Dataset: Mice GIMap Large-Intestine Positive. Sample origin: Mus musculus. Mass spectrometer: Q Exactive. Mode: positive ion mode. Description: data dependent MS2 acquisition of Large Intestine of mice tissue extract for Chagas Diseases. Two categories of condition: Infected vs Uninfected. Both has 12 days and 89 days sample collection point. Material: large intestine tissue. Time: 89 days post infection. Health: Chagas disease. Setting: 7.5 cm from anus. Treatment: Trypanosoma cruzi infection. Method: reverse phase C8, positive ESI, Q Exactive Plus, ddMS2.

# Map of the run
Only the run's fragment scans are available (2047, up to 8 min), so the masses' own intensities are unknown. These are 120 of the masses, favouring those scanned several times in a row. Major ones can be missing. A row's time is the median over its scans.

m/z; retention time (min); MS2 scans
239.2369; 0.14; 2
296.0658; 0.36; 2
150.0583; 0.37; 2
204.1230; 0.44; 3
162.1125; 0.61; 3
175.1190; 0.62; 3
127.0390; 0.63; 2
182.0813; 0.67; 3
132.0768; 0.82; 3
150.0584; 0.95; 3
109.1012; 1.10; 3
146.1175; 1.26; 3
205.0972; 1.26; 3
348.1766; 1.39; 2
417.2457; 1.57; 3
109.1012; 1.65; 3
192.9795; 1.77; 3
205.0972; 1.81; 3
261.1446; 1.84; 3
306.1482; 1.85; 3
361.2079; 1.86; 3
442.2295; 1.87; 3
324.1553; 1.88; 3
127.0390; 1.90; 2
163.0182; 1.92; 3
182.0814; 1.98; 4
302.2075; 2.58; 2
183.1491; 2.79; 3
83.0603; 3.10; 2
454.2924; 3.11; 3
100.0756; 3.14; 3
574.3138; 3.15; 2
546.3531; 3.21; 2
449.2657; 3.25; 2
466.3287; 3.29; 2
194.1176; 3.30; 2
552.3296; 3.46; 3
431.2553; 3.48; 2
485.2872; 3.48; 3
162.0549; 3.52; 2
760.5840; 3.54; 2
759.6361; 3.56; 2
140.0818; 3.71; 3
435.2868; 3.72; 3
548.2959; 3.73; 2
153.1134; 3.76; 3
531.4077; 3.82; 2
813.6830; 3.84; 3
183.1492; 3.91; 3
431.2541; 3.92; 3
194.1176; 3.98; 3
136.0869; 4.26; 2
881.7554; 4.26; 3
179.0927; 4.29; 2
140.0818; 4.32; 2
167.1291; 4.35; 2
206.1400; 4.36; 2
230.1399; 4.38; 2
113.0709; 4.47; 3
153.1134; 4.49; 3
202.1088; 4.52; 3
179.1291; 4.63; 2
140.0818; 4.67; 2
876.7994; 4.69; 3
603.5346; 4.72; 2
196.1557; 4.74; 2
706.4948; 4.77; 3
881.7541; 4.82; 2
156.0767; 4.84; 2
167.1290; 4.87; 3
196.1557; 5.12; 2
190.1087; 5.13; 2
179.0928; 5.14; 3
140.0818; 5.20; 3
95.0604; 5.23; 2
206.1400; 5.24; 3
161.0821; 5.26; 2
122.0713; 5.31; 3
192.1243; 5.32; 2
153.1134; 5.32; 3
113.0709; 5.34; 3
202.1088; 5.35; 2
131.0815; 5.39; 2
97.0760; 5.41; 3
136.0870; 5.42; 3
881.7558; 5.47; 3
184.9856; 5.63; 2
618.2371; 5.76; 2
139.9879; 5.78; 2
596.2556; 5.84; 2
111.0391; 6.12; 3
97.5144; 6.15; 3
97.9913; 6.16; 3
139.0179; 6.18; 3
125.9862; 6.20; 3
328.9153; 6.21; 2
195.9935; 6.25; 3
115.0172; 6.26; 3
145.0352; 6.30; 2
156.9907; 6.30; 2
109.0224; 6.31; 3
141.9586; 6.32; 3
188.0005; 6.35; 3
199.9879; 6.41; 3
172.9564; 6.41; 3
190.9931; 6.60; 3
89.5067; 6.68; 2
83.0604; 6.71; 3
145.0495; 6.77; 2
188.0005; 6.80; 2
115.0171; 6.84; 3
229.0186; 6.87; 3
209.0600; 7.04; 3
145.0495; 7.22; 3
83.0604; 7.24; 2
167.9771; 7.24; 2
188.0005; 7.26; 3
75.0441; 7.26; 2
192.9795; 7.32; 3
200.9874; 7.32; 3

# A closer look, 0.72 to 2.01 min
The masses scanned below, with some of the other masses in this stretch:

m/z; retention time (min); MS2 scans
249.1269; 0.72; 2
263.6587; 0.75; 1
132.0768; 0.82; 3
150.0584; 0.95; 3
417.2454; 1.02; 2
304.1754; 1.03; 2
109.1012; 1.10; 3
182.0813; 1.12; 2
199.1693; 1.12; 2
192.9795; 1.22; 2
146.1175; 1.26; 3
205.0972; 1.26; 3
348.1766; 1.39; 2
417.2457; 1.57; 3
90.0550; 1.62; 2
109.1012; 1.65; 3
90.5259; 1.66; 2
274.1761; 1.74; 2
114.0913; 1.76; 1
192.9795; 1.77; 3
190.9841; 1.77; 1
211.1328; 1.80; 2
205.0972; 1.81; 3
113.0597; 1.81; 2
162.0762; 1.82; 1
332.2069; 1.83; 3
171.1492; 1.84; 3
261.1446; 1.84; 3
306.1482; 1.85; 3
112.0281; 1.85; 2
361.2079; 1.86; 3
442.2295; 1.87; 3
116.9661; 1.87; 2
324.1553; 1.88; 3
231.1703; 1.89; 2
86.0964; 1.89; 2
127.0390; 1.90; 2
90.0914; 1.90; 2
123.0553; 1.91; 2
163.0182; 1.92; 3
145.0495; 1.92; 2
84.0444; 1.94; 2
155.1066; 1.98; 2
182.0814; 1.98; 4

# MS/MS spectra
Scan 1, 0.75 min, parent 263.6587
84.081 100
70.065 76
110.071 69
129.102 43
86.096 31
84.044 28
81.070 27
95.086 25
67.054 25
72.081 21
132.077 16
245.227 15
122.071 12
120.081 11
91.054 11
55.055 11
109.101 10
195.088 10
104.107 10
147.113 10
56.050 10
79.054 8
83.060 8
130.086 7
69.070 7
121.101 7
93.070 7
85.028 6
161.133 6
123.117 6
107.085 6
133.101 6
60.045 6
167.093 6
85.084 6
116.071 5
By mass alone: 60.045 C2H6NO+, 56.050 C3H6N+, 55.055 C4H7+.

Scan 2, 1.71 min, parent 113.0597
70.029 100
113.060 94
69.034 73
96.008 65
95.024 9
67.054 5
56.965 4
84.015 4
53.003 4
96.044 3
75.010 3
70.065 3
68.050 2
Ion formula C6H9O2+; adduct and structure open.

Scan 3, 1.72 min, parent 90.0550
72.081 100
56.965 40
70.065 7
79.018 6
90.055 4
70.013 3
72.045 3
Ion formula C3H8NO2+; adduct and structure open. Possibly formed in the source. Some main peaks are unassigned, so the spectrum may be mixed.

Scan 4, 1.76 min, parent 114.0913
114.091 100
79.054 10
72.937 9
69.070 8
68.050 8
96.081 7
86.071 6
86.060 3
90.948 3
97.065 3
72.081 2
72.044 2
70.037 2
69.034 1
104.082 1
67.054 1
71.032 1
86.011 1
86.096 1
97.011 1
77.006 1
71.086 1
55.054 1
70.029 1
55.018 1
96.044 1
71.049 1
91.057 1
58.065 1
[M+H]+ of C6H11NO; best candidate, uncertain: Caprolactam, OC1=NCCCCC1.
Peak assignments:
m/z 55.018 C3H3O+ loss of C3H9N
m/z 55.054 C4H7+ loss of C2H5NO
m/z 58.065 C3H8N+ loss of C3H4O
m/z 67.054 C5H7+ loss of CH5NO
m/z 68.050 C4H6N+ loss of C2H6O
m/z 69.034 C4H5O+ loss of C2H7N
m/z 69.070 C5H9+ loss of CH3NO
m/z 70.029 C3H4NO+ loss of C3H8
m/z 71.049 C4H7O+ loss of C2H5N
m/z 71.086 C5H11+ loss of HNCO
m/z 72.044 C3H6NO+ loss of C3H6
m/z 72.081 C4H10N+ loss of C2H2O
m/z 79.054 C6H7+ loss of H2O + NH3
m/z 86.060 C4H8NO+ loss of C2H4
m/z 86.096 C5H12N+ loss of CO
m/z 96.081 C6H10N+ loss of H2O
m/z 97.065 C6H9O+ loss of NH3
m/z 114.091 C6H12NO+ (precursor)
Chance of each structure:
Caprolactam, OC1=NCCCCC1 as [M+H]+ 0.68
Aminocaproic acid, NCCCCCC(=O)O as [M+H-H2O]+ 0.04
something else 0.28

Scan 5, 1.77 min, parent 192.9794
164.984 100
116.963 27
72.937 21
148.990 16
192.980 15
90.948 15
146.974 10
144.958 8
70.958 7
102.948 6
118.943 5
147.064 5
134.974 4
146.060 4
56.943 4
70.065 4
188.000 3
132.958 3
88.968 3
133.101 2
Likely iron adduct ion: FeC4H9O5+.

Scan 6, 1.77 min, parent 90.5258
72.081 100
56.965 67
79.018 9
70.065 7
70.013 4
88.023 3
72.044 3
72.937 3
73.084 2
No annotation.

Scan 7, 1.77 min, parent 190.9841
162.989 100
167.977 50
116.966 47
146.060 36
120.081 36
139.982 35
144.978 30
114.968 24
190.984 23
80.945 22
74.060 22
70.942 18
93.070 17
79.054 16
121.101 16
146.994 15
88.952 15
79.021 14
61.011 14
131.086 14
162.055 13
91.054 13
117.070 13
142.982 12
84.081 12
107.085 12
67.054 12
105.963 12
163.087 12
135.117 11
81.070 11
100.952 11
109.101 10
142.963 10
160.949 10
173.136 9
Likely inorganic or metal-containing ion. This scan alone may not settle the call.

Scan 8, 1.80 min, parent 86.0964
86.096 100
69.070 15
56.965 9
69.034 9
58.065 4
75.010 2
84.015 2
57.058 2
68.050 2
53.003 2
Likely formula C5H11N ([M+H]+, ion C5H12N+).

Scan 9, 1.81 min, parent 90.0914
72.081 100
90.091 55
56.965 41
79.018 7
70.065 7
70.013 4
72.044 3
[M+H]+ of C4H11NO; a weak lead is Dimethylethanolamine, CN(C)CCO or something close to it.
Peak assignments:
m/z 72.081 C4H10N+ loss of H2O
m/z 90.091 C4H12NO+ (precursor)
Chance of each structure for C4H11NO [M+H]+:
Dimethylethanolamine, CN(C)CCO 0.49
something else 0.51

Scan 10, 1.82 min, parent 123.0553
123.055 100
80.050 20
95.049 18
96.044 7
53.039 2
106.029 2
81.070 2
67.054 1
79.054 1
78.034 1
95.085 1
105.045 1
[M+H]+ of C6H6N2O; a weak lead is Nicotinamide, NC(=O)c1cccnc1 or something close to it.
Peak assignments:
m/z 53.039 C4H5+ loss of C2H2N2O
m/z 67.054 C5H7+ loss of CN2O
m/z 80.050 C5H6N+ loss of HNCO
m/z 96.044 C5H6NO+ loss of HCN
m/z 106.029 C6H4NO+ loss of NH3
m/z 123.055 C6H7N2O+ (precursor)
Chance of each structure for C6H6N2O [M+H]+:
Nicotinamide, NC(=O)c1cccnc1 0.42
something else 0.58

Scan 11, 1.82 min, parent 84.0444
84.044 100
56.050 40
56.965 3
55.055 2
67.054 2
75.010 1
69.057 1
Likely formula C4H5NO ([M+H]+, ion C4H6NO+). This scan alone may not settle the call.
Peak assignments:
m/z 56.050 C3H6N+ loss of CO
m/z 84.044 C4H6NO+ (precursor)

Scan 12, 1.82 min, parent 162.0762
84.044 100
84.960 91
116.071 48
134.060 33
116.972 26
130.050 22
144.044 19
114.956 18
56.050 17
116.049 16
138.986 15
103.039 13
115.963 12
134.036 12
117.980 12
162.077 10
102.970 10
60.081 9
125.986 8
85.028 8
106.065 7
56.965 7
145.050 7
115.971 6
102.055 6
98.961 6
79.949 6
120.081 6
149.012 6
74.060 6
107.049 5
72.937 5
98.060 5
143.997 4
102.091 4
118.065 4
[M+H]+ of C6H11NO4; best candidate, uncertain: Glutamic acid gamma methyl ester, COC(=O)CCC(N)C(=O)O.

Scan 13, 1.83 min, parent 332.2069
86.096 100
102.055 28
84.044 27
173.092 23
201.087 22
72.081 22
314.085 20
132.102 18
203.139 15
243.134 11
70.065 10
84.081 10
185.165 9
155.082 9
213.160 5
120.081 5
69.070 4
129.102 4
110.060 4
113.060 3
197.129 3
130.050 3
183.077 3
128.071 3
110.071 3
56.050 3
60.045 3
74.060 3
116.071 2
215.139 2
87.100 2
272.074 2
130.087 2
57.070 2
Likely formula C16H29NO6 ([M+H]+, ion C16H30NO6+). This scan alone may not settle the call.
Peak assignments:
m/z 69.070 C5H9+
m/z 70.065 C4H8N+
m/z 72.081 C4H10N+
m/z 84.044 C4H6NO+
m/z 84.081 C5H10N+
m/z 86.096 C5H12N+
m/z 102.055 C4H8NO2+
m/z 120.081 C8H10N+
m/z 132.102 C6H14NO2+
Chance of each structure for C16H29NO6 [M+H]+:
3-hydroxyundecanoyl glutamic acid, CCCCCCCCC(O)CC(=O)NC(CCC(=O)O)C(=O)O (in silico) 0.12
something else 0.88

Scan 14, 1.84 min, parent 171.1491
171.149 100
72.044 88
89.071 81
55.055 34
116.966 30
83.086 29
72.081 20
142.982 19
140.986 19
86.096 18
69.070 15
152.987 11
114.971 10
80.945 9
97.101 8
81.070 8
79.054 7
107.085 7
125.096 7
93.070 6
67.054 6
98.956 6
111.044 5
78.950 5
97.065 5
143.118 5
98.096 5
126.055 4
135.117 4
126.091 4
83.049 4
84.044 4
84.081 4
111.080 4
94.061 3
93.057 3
Likely formula C9H18N2O ([M+H]+, ion C9H19N2O+).
Peak assignments:
m/z 55.055 C4H7+
m/z 67.054 C5H7+
m/z 69.070 C5H9+
m/z 72.044 C3H6NO+ loss of C6H13N
m/z 72.081 C4H10N+ loss of C5H9NO
m/z 79.054 C6H7+
m/z 81.070 C6H9+ loss of C3H10N2O
m/z 83.049 C5H7O+ loss of C4H12N2
m/z 83.086 C6H11+ loss of C3H8N2O
m/z 84.044 C4H6NO+ loss of C5H13N
m/z 84.081 C5H10N+ loss of C4H9NO
m/z 86.096 C5H12N+ loss of C4H7NO
m/z 89.071 C3H9N2O+ loss of C6H10
m/z 93.070 C7H9+
m/z 97.065 C6H9O+ loss of C3H10N2
m/z 97.101 C7H13+ loss of C2H6N2O
m/z 98.096 C6H12N+ loss of C3H7NO
m/z 107.085 C8H11+
m/z 111.080 C7H11O+ loss of C2H8N2
m/z 125.096 C8H13O+ loss of CH6N2
m/z 126.091 C7H12NO+ loss of C2H7N
m/z 143.118 C7H15N2O+ loss of C2H4
m/z 171.149 C9H19N2O+ (precursor)
Chance of each structure for C9H18N2O [M+H]+:
3-Cyclohexyl-1,1-dimethylurea, CN(C)C(=O)NC1CCCCC1 0.26
something else 0.74

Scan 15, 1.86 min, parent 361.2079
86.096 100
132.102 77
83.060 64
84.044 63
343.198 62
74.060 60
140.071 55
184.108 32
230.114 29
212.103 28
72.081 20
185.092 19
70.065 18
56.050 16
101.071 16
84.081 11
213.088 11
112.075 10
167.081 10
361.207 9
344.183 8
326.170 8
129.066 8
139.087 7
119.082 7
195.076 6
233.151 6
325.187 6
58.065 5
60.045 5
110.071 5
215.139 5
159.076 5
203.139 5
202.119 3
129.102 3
[M+H]+ of C15H28N4O6; a weak lead is Gln-Thr-Leu, CC(C)CC(NC(=O)C(NC(=O)C(N)CCC(N)=O)C(C)O)C(=O)O or something close to it.
Peak assignments:
m/z 56.050 C3H6N+
m/z 58.065 C3H8N+
m/z 60.045 C2H6NO+
m/z 70.065 C4H8N+
m/z 72.081 C4H10N+
m/z 74.060 C3H8NO+
m/z 83.060 C4H7N2+
m/z 84.044 C4H6NO+
m/z 84.081 C5H10N+
m/z 86.096 C5H12N+
m/z 101.071 C4H9N2O+
m/z 110.071 C5H8N3+
m/z 112.075 C6H10NO+
m/z 119.082 C4H11N2O2+
m/z 129.066 C5H9N2O2+
m/z 132.102 C6H14NO2+
m/z 139.087 C7H11N2O+
m/z 140.071 C7H10NO2+
m/z 159.076 C6H11N2O3+
m/z 167.081 C8H11N2O2+
m/z 184.108 C8H14N3O2+
m/z 185.092 C8H13N2O3+
m/z 195.076 C9H11N2O3+
m/z 203.139 C9H19N2O3+
m/z 212.103 C9H14N3O3+
m/z 213.088 C9H13N2O4+
m/z 215.139 C10H19N2O3+
m/z 230.114 C9H16N3O4+
m/z 233.151 C10H21N2O4+
m/z 325.187 C15H25N4O4+ loss of 2 H2O
m/z 326.170 C15H24N3O5+ loss of H2O + NH3
m/z 343.198 C15H27N4O5+ loss of H2O
m/z 344.183 C15H26N3O6+ loss of NH3
m/z 361.207 C15H29N4O6+ (precursor)
Chance of each structure for C15H28N4O6 [M+H]+:
Gln-Thr-Leu, CC(C)CC(NC(=O)C(NC(=O)C(N)CCC(N)=O)C(C)O)C(=O)O 0.30
Gln-Thr-Ile, CCC(C)C(NC(=O)C(NC(=O)C(N)CCC(N)=O)C(C)O)C(=O)O 0.11
something else 0.59

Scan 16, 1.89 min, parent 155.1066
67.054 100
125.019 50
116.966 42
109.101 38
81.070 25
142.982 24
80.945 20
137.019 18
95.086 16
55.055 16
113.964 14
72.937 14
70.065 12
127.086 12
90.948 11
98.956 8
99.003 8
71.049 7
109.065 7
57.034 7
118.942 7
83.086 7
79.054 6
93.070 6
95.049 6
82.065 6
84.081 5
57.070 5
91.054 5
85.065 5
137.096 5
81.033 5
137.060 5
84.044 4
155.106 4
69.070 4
Mass differences fit CH2O2 to 109.101, C2H4O2 to 95.086. By mass alone: 127.086 C6H11N2O+, 109.101 C8H13+, 109.065 C7H9O+, 95.086 C7H11+, 95.049 C6H7O+, 93.070 C7H9+, 84.081 C5H10N+, 83.086 C6H11+, 82.065 C5H8N+, 81.070 C6H9+, 79.054 C6H7+, 71.049 C4H7O+, 67.054 C5H7+, 57.070 C4H9+, 57.034 C3H5O+, 55.055 C4H7+.

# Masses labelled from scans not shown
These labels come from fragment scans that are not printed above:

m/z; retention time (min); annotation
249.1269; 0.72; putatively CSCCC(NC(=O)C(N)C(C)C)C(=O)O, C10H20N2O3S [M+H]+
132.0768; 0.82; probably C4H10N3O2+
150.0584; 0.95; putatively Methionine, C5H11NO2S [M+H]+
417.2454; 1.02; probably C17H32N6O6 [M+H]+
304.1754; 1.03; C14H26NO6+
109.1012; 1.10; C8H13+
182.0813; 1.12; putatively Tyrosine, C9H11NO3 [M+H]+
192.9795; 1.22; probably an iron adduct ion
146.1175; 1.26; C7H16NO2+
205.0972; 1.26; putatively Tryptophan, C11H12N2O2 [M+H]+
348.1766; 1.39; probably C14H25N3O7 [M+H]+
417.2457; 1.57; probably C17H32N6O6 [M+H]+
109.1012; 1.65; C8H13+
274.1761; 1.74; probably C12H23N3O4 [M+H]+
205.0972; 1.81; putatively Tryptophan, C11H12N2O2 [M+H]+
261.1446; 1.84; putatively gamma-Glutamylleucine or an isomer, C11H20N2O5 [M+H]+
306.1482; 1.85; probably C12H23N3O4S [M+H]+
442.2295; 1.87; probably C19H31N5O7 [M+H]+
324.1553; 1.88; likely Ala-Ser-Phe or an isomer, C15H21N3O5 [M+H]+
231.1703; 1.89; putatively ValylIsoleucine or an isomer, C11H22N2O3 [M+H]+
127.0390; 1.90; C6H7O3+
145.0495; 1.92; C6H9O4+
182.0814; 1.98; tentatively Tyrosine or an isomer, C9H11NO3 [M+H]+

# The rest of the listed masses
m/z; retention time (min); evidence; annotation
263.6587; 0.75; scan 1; unlabelled
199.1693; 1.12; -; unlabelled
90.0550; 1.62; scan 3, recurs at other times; probably C3H8NO2+ (the spectrum may be mixed) (perhaps background, or a peak's tail)
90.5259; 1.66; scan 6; unlabelled
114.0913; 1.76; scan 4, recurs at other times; tentatively Caprolactam, C6H11NO [M+H]+, usually a lab contaminant (perhaps background, or a peak's tail)
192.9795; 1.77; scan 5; probably an iron adduct ion
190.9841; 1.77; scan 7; probably an inorganic or metal-containing ion
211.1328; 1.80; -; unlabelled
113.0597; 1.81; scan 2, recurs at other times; probably C6H9O2+ (perhaps background, or a peak's tail)
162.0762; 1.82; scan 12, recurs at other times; tentatively Glutamic acid gamma methyl ester, C6H11NO4 [M+H]+ (perhaps background, or a peak's tail)
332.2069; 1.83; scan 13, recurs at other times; probably C16H29NO6 [M+H]+ (perhaps background, or a peak's tail)
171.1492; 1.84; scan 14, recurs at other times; probably C9H18N2O [M+H]+ (perhaps background, or a peak's tail)
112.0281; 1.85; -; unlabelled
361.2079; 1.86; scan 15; tentatively Gln-Thr-Leu or an isomer, C15H28N4O6 [M+H]+
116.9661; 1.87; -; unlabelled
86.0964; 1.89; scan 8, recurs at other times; probably C5H11N [M+H]+ (perhaps background, or a peak's tail)
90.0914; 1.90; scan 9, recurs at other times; tentatively Dimethylethanolamine or an isomer, C4H11NO [M+H]+ (perhaps background, or a peak's tail)
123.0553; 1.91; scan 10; tentatively Nicotinamide or an isomer, C6H6N2O [M+H]+
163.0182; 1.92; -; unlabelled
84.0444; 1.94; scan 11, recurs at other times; probably C4H5NO [M+H]+ (perhaps background, or a peak's tail)
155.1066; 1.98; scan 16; unlabelled